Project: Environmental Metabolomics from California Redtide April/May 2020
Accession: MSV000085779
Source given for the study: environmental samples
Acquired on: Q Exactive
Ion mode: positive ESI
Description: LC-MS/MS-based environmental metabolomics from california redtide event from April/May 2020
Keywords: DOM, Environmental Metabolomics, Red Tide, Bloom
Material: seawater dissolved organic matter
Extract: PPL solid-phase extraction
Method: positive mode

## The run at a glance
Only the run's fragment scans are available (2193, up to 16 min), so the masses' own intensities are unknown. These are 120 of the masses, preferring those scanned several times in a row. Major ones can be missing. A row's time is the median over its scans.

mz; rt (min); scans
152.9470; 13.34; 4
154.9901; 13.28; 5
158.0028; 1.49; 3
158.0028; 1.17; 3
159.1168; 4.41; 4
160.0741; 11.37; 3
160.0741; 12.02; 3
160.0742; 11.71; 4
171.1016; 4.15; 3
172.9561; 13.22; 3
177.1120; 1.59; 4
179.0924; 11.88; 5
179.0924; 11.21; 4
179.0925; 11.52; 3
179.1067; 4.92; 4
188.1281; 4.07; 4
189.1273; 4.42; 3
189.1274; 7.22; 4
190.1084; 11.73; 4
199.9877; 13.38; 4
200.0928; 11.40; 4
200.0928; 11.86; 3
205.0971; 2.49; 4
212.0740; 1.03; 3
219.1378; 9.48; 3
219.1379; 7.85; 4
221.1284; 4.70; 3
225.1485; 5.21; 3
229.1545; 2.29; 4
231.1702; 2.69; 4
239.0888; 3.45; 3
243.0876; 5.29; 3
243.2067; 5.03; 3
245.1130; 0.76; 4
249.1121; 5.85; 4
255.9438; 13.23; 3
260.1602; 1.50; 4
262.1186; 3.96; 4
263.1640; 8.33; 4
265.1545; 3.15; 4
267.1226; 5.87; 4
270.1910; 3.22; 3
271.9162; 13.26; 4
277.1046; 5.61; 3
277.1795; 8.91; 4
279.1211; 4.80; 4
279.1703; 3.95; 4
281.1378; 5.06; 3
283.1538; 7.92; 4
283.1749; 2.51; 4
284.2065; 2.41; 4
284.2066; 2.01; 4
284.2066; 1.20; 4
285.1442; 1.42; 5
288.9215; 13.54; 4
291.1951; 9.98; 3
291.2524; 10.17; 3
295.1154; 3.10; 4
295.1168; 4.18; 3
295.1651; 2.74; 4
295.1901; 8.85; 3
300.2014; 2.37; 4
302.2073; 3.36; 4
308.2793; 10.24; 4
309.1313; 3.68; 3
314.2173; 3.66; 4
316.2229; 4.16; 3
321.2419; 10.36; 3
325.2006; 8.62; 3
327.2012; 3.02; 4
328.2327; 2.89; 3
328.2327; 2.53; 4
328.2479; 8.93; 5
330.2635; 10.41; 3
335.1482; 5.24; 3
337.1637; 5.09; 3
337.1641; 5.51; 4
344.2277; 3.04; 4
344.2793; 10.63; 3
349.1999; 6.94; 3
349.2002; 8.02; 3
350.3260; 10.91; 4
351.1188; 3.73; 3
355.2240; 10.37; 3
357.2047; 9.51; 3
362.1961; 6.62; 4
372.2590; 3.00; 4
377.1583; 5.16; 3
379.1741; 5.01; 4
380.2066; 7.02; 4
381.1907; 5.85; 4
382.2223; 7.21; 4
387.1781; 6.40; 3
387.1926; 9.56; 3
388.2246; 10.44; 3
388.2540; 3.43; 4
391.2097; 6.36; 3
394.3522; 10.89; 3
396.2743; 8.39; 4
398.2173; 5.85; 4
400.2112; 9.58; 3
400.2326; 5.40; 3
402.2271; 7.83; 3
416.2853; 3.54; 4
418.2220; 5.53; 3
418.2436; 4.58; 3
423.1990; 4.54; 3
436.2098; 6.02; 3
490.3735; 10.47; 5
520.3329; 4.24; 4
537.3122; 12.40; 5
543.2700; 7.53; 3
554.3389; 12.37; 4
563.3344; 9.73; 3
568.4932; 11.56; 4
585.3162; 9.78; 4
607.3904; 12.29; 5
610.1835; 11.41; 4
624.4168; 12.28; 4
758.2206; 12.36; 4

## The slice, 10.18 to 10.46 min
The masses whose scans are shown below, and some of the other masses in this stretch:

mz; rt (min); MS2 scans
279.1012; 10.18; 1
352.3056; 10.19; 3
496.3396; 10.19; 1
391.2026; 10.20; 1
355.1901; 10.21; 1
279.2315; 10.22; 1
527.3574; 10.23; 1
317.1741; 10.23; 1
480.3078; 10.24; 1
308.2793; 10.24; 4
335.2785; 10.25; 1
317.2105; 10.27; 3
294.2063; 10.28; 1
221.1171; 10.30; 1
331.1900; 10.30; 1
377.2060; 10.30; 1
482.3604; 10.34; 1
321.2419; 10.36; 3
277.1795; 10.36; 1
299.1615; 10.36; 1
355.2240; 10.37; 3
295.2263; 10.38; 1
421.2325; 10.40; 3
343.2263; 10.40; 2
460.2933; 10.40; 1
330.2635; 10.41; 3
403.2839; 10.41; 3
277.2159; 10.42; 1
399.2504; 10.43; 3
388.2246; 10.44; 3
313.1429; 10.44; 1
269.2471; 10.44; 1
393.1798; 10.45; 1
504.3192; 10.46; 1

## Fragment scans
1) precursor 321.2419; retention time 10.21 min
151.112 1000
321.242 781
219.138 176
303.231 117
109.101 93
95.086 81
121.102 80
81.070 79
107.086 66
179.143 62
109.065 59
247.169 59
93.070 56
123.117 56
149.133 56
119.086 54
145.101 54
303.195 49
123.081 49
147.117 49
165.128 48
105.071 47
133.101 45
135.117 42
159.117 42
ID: C20H33O3+; most likely C20H32O3 as [M+H]+. No structure assigned.
Annotated peaks: m/z 81.070 C6H9+; m/z 93.070 C7H9+; m/z 95.086 C7H11+; m/z 105.071 C8H9+; m/z 107.086 C8H11+; m/z 109.065 C7H9O+; m/z 109.101 C8H13+; m/z 119.086 C9H11+; m/z 123.081 C8H11O+; m/z 123.117 C9H15+; m/z 135.117 C10H15+; m/z 147.117 C11H15+; m/z 149.133 C11H17+; m/z 151.112 C10H15O+; m/z 159.117 C12H15+; m/z 165.128 C11H17O+; m/z 179.143 C12H19O+; m/z 219.138 C14H19O2+; m/z 321.242 C20H33O3+ (precursor)
Possible structures for C20H32O3 [M+H]+ (probability): 11-(3,4-dimethyl-5-propylfuran-2-yl)undec-10-enoic acid, CCCc1oc(C=CCCCCCCCCC(=O)O)c(C)c1C (0.26); 6-Oxocativic acid, CC1=CC(=O)C2C(C)(C)CCCC2(C)C1CCC(C)CC(=O)O (0.16); none of these (0.58)

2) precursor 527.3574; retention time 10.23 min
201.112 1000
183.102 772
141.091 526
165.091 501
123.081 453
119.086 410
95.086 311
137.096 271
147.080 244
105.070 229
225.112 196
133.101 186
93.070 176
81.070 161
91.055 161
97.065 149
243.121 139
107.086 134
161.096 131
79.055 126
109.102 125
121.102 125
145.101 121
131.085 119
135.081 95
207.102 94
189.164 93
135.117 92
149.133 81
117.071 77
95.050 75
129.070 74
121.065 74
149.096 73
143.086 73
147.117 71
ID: Tentative composition C29H51O8+.
Annotated peaks: m/z 79.055 C6H7+; m/z 81.070 C6H9+; m/z 91.055 C7H7+; m/z 93.070 C7H9+; m/z 95.050 C6H7O+; m/z 95.086 C7H11+; m/z 97.065 C6H9O+; m/z 105.070 C8H9+; m/z 107.086 C8H11+; m/z 109.102 C8H13+; m/z 117.071 C9H9+; m/z 119.086 C9H11+; m/z 121.065 C8H9O+; m/z 123.081 C8H11O+; m/z 129.070 C10H9+; m/z 131.085 C10H11+; m/z 135.117 C10H15+; m/z 137.096 C9H13O+; m/z 141.091 C8H13O2+; m/z 143.086 C11H11+; m/z 147.080 C10H11O+; m/z 147.117 C11H15+; m/z 149.096 C10H13O+; m/z 149.133 C11H17+; m/z 161.096 C11H13O+; m/z 165.091 C10H13O2+; m/z 183.102 C10H15O3+; m/z 189.164 C14H21+; m/z 201.112 C10H17O4+; m/z 207.102 C12H15O3+; m/z 225.112 C12H17O4+

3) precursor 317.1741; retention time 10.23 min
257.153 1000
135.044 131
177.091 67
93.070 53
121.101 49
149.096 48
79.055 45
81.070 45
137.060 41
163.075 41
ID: The ion is C19H25O4+.
Annotated peaks: m/z 79.055 C6H7+; m/z 81.070 C6H9+; m/z 93.070 C7H9+; m/z 135.044 C8H7O2+; m/z 137.060 C8H9O2+; m/z 149.096 C10H13O+; m/z 163.075 C10H11O2+; m/z 177.091 C11H13O2+; m/z 257.153 C17H21O2+ loss of C2H4O2

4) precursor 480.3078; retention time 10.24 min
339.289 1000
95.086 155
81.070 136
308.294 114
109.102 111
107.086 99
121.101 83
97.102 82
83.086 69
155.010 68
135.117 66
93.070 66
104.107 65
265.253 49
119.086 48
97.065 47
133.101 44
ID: Lipid: LPE 18:1 (C23H46NO7P, [M+H]+). The chain is known only by its carbons and double bonds.
Annotated peaks: m/z 81.070 C6H9+; m/z 83.086 C6H11+; m/z 93.070 C7H9+; m/z 95.086 C7H11+; m/z 97.065 C6H9O+; m/z 97.102 C7H13+; m/z 107.086 C8H11+; m/z 109.102 C8H13+; m/z 119.086 C9H11+; m/z 135.117 C10H15+; m/z 155.010 C3H8O5P+; m/z 265.253 C18H33O+; m/z 339.289 C21H39O3+

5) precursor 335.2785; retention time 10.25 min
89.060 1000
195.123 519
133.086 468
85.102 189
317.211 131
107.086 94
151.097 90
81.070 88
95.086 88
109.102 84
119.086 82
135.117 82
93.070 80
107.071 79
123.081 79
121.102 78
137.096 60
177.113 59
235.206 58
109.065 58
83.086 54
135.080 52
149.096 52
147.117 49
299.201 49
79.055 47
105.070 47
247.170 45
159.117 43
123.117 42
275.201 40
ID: C18H39O5+; most likely C18H38O5 as [M+H]+. No structure assigned. Class: Organooxygen compounds.
Annotated peaks: m/z 79.055 C6H7+; m/z 81.070 C6H9+; m/z 83.086 C6H11+; m/z 85.102 C6H13+; m/z 93.070 C7H9+; m/z 95.086 C7H11+; m/z 105.070 C8H9+; m/z 107.071 C4H11O3+; m/z 107.086 C8H11+; m/z 109.065 C7H9O+; m/z 109.102 C8H13+; m/z 119.086 C9H11+; m/z 123.081 C8H11O+; m/z 123.117 C9H15+; m/z 135.117 C10H15+; m/z 137.096 C9H13O+; m/z 147.117 C11H15+; m/z 149.096 C10H13O+; m/z 151.097 C6H15O4+; m/z 159.117 C12H15+; m/z 195.123 C8H19O5+; m/z 235.206 C16H27O+

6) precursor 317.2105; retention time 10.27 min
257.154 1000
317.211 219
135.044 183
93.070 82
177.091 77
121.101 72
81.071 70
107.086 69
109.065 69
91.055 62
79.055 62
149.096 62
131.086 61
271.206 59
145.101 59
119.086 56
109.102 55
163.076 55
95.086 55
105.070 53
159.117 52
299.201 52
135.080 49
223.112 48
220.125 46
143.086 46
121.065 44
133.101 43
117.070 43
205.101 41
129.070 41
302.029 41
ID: The ion is C20H29O3+.
Annotated peaks: m/z 79.055 C6H7+; m/z 81.071 C6H9+; m/z 91.055 C7H7+; m/z 93.070 C7H9+; m/z 95.086 C7H11+; m/z 105.070 C8H9+; m/z 107.086 C8H11+; m/z 109.065 C7H9O+; m/z 109.102 C8H13+; m/z 117.070 C9H9+; m/z 119.086 C9H11+; m/z 121.065 C8H9O+; m/z 129.070 C10H9+; m/z 131.086 C10H11+; m/z 135.044 C8H7O2+; m/z 143.086 C11H11+; m/z 149.096 C10H13O+; m/z 159.117 C12H15+; m/z 163.076 C10H11O2+; m/z 177.091 C11H13O2+; m/z 257.154 C17H21O2+ loss of C3H8O; m/z 271.206 C19H27O+ loss of CH2O2; m/z 299.201 C20H27O2+ loss of H2O; m/z 317.211 C20H29O3+ (precursor)

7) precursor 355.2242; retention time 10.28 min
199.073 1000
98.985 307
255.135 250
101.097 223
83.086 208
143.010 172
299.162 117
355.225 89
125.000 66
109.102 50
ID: C16H36O6P+; most likely C16H35O6P as [M+H]+. No structure assigned.
Annotated peaks: m/z 83.086 C6H11+; m/z 98.985 H4O4P+; m/z 101.097 C6H13O+; m/z 109.102 C8H13+; m/z 125.000 C2H6O4P+; m/z 143.010 C2H8O5P+; m/z 199.073 C6H16O5P+; m/z 255.135 C10H24O5P+; m/z 299.162 C12H28O6P+ loss of C4H8; m/z 355.225 C16H36O6P+ (precursor)
Possible structures for C16H35O6P [M+H]+ (probability): CCCCOCCOP(=O)(OCCCC)OCCOCCCC (in silico) (0.22); none of these (0.78)

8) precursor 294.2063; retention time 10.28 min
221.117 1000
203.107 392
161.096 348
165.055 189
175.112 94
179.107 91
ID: The ion is C17H28NO3+. Class: Benzene and substituted derivatives.
Annotated peaks: m/z 161.096 C11H13O+; m/z 165.055 C9H9O3+; m/z 175.112 C12H15O+; m/z 179.107 C11H15O2+; m/z 221.117 C13H17O3+ loss of C4H11N

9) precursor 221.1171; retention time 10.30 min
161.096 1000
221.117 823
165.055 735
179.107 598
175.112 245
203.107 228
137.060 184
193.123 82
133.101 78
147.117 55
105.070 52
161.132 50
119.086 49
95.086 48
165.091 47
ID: The ion is C13H17O3+.
Annotated peaks: m/z 95.086 C7H11+; m/z 105.070 C8H9+; m/z 119.086 C9H11+; m/z 137.060 C8H9O2+ loss of C5H8O; m/z 147.117 C11H15+ loss of C2H2O3; m/z 161.096 C11H13O+ loss of C2H4O2; m/z 165.055 C9H9O3+ loss of C4H8; m/z 165.091 C10H13O2+ loss of C3H4O; m/z 175.112 C12H15O+ loss of CH2O2; m/z 179.107 C11H15O2+ loss of C2H2O; m/z 193.123 C12H17O2+ loss of CO; m/z 203.107 C13H15O2+ loss of H2O; m/z 221.117 C13H17O3+ (precursor)

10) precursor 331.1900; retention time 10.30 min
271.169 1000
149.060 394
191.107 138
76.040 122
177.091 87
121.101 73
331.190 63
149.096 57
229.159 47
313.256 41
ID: The ion is C20H27O4+.
Annotated peaks: m/z 149.060 C9H9O2+; m/z 149.096 C10H13O+; m/z 177.091 C11H13O2+; m/z 191.107 C12H15O2+; m/z 229.159 C16H21O+; m/z 271.169 C18H23O2+ loss of C2H4O2; m/z 331.190 C20H27O4+ (precursor)

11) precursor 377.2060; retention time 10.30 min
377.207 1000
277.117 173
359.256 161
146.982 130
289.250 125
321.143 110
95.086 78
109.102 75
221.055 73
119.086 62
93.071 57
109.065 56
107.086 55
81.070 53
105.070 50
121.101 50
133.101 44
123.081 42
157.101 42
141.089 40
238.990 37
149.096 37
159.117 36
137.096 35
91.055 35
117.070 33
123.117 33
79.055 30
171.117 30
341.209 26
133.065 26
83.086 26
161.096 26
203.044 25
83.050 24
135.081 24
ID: Comes out with scan 7, and together they fit one molecule, C16H35O6P, as [M+H]+ there and [M+Na]+ here. So this ion is probably C16H35NaO6P+.
Annotated peaks: m/z 79.055 C6H7+; m/z 81.070 C6H9+; m/z 83.050 C5H7O+; m/z 83.086 C6H11+; m/z 91.055 C7H7+; m/z 93.071 C7H9+; m/z 95.086 C7H11+; m/z 105.070 C8H9+; m/z 107.086 C8H11+; m/z 109.065 C7H9O+; m/z 109.102 C8H13+; m/z 117.070 C9H9+; m/z 119.086 C9H11+; m/z 123.081 C8H11O+; m/z 123.117 C9H15+; m/z 133.065 C9H9O+; m/z 137.096 C9H13O+; m/z 141.089 C6H14NaO2+; m/z 146.982 C2H5NaO4P+; m/z 149.096 C10H13O+; m/z 157.101 C12H13+; m/z 159.117 C12H15+; m/z 161.096 C11H13O+; m/z 171.117 C13H15+; m/z 203.044 C6H13NaO4P+; m/z 221.055 C6H15NaO5P+; m/z 277.117 C10H23NaO5P+; m/z 321.143 C12H27NaO6P+ loss of C4H8; m/z 341.209 C15H34O6P+ loss of CHNa; m/z 377.207 C16H35NaO6P+ (precursor)

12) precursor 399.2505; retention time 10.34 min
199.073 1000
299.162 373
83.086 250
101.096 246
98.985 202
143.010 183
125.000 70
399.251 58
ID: Putatively Tri(butoxyethyl)phosphate (C18H39O7P, [M+H]+): CCCCOCCOP(=O)(OCCOCCCC)OCCOCCCC.
Annotated peaks: m/z 83.086 C6H11+; m/z 98.985 H4O4P+; m/z 101.096 C6H13O+; m/z 125.000 C2H6O4P+; m/z 143.010 C2H8O5P+; m/z 199.073 C6H16O5P+; m/z 299.162 C12H28O6P+; m/z 399.251 C18H40O7P+ (precursor)

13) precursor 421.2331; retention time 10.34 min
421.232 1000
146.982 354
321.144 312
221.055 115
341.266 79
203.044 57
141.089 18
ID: Elutes with scan 12, and together they fit one molecule, C18H39O7P, as [M+H]+ there and [M+Na]+ here. The ion is then C18H39NaO7P+.
Annotated peaks: m/z 141.089 C6H14NaO2+; m/z 146.982 C2H5NaO4P+; m/z 203.044 C6H13NaO4P+; m/z 221.055 C6H15NaO5P+; m/z 321.144 C12H27NaO6P+; m/z 341.266 C18H38NaO4+ loss of HPO3; m/z 421.232 C18H39NaO7P+ (precursor)
Possible structures for C18H39O7P [M+Na]+ (probability): Tri(butoxyethyl)phosphate, CCCCOCCOP(=O)(OCCOCCCC)OCCOCCCC (0.17); none of these (0.83)

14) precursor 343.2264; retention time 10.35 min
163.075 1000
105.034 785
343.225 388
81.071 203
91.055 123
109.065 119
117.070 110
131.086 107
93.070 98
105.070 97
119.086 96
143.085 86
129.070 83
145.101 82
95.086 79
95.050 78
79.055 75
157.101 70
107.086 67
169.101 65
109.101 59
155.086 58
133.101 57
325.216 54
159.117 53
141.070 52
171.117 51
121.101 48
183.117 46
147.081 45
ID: The ion is C22H31O3+.
Annotated peaks: m/z 79.055 C6H7+; m/z 81.071 C6H9+; m/z 91.055 C7H7+; m/z 93.070 C7H9+; m/z 95.050 C6H7O+; m/z 95.086 C7H11+; m/z 105.034 C7H5O+; m/z 105.070 C8H9+; m/z 107.086 C8H11+; m/z 109.065 C7H9O+; m/z 109.101 C8H13+; m/z 117.070 C9H9+; m/z 119.086 C9H11+; m/z 129.070 C10H9+; m/z 131.086 C10H11+; m/z 141.070 C11H9+; m/z 143.085 C11H11+; m/z 147.081 C10H11O+; m/z 155.086 C12H11+; m/z 157.101 C12H13+; m/z 159.117 C12H15+; m/z 163.075 C10H11O2+; m/z 169.101 C13H13+; m/z 171.117 C13H15+; m/z 183.117 C14H15+; m/z 325.216 C22H29O2+ loss of H2O; m/z 343.225 C22H31O3+ (precursor)

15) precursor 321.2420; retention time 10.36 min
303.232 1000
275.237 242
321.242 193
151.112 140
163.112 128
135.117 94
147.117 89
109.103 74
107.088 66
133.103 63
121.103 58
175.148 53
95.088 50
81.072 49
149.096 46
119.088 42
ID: C20H33O3+; most likely C20H32O3 as [M+H]+. No structure assigned.
Annotated peaks: m/z 135.117 C10H15+; m/z 147.117 C11H15+; m/z 149.096 C10H13O+; m/z 151.112 C10H15O+; m/z 163.112 C11H15O+; m/z 175.148 C13H19+; m/z 275.237 C19H31O+ loss of CH2O2; m/z 303.232 C20H31O2+ loss of H2O; m/z 321.242 C20H33O3+ (precursor)
Possible structures for C20H32O3 [M+H]+ (probability): 12,15-Epoxy-13,14-dimethyloctadeca-12,14,16-trienoic acid, CC=Cc1oc(CCCCCCCCCCC(=O)O)c(C)c1C (0.35); 6-Oxocativic acid, CC1=CC(=O)C2C(C)(C)CCCC2(C)C1CCC(C)CC(=O)O (0.06); none of these (0.59)

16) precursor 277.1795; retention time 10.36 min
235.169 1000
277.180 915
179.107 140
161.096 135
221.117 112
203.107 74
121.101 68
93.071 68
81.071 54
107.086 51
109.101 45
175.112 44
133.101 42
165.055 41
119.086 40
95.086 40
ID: The ion is C17H25O3+.
Annotated peaks: m/z 81.071 C6H9+; m/z 93.071 C7H9+; m/z 95.086 C7H11+; m/z 107.086 C8H11+; m/z 109.101 C8H13+; m/z 119.086 C9H11+; m/z 161.096 C11H13O+; m/z 165.055 C9H9O3+; m/z 175.112 C12H15O+; m/z 179.107 C11H15O2+ loss of C6H10O; m/z 203.107 C13H15O2+ loss of C4H10O; m/z 221.117 C13H17O3+ loss of C4H8; m/z 235.169 C15H23O2+ loss of C2H2O; m/z 277.180 C17H25O3+ (precursor)

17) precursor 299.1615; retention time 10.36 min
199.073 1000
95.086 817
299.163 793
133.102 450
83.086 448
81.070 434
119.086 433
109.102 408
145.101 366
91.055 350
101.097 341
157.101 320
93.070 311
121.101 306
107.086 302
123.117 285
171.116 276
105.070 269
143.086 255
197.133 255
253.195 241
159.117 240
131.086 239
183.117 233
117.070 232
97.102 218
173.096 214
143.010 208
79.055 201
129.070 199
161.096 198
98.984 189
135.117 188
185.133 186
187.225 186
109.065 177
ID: The ion is C17H24NaO3+. This ion alone may not settle the call.
Annotated peaks: m/z 79.055 C6H7+; m/z 81.070 C6H9+; m/z 83.086 C6H11+; m/z 91.055 C7H7+; m/z 93.070 C7H9+; m/z 95.086 C7H11+; m/z 97.102 C7H13+; m/z 101.097 C6H13O+; m/z 105.070 C8H9+; m/z 107.086 C8H11+; m/z 109.065 C7H9O+; m/z 109.102 C8H13+; m/z 117.070 C9H9+; m/z 119.086 C9H11+; m/z 123.117 C9H15+; m/z 129.070 C10H9+; m/z 131.086 C10H11+; m/z 135.117 C10H15+; m/z 143.010 C7H4NaO2+; m/z 143.086 C11H11+; m/z 157.101 C12H13+; m/z 159.117 C12H15+; m/z 161.096 C11H13O+; m/z 171.116 C13H15+; m/z 173.096 C12H13O+; m/z 183.117 C14H15+; m/z 185.133 C14H17+; m/z 197.133 C15H17+; m/z 199.073 C11H12NaO2+; m/z 299.163 C17H24NaO3+ (precursor)

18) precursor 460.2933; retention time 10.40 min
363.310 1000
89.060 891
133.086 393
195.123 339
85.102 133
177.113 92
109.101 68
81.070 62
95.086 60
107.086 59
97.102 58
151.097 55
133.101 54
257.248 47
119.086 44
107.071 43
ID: Likely CCCCCCCCCCCCOCCOCCOCCOCCOS(=O)(=O)O or a close isomer (C20H42O8S, [M+NH4]+).
Annotated peaks: m/z 81.070 C6H9+; m/z 85.102 C6H13+; m/z 89.060 C4H9O2+; m/z 95.086 C7H11+; m/z 97.102 C7H13+; m/z 107.071 C4H11O3+; m/z 107.086 C8H11+; m/z 109.101 C8H13+; m/z 119.086 C9H11+; m/z 151.097 C6H15O4+; m/z 177.113 C8H17O4+; m/z 195.123 C8H19O5+; m/z 257.248 C16H33O2+; m/z 363.310 C20H43O5+ loss of H3NO3S

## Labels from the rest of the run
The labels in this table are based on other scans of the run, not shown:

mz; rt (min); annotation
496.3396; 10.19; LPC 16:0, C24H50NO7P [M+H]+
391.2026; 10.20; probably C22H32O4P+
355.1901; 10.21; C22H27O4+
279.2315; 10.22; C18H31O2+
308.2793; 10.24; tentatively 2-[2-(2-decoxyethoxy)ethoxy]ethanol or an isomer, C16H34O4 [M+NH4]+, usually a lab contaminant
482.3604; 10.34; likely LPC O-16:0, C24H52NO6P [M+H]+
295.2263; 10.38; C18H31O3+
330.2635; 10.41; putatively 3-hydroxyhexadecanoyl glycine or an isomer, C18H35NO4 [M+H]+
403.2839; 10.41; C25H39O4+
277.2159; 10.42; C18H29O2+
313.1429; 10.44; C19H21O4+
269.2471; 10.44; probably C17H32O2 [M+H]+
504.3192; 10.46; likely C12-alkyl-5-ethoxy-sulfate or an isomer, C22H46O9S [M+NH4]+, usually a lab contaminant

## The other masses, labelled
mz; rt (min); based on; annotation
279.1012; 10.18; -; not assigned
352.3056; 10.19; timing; probably [M+NH4]+ of the molecule that gives 335.2785 (C18H38O5)
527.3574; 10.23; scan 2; tentatively C29H51O8+
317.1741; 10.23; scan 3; C19H25O4+
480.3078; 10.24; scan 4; LPE 18:1, C23H46NO7P [M+H]+
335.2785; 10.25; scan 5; probably C18H38O5 [M+H]+
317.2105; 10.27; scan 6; C20H29O3+
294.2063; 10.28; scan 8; C17H28NO3+
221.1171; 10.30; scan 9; C13H17O3+
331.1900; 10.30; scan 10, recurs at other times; C20H27O4+ (perhaps background, or a peak's tail)
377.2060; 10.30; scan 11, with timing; probably [M+Na]+ of the molecule that gives 355.2240 (C16H35O6P)
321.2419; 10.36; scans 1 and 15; probably C20H32O3 [M+H]+
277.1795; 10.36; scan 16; C17H25O3+
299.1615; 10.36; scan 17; probably C17H24NaO3+
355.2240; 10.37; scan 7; probably C16H35O6P [M+H]+
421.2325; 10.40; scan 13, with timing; probably [M+Na]+ of the molecule that gives 399.2504 (putatively Tri(butoxyethyl)phosphate), usually a lab contaminant
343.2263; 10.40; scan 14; C22H31O3+
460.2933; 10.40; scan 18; likely CCCCCCCCCCCCOCCOCCOCCOCCOS(=O)(=O)O or an isomer, C20H42O8S [M+NH4]+, usually a lab contaminant
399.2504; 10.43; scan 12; putatively Tri(butoxyethyl)phosphate, C18H39O7P [M+H]+, usually a lab contaminant
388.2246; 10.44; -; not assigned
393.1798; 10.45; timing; probably [M+K]+ of the molecule that gives 355.2240 (C16H35O6P)

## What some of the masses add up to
- At 10.25 min, 2 masses probably come from one molecule, C18H38O5: 335.2785 [M+H]+ and 352.3056 [M+NH4]+.
- At 10.37 min, 3 masses probably come from one molecule, C16H35O6P: 355.2240 [M+H]+, 377.2060 [M+Na]+ and 393.1798 [M+K]+.
- At 10.43 min, 2 masses probably come from one molecule, putatively Tri(butoxyethyl)phosphate (C18H39O7P), usually a lab contaminant: 399.2504 [M+H]+ and 421.2325 [M+Na]+.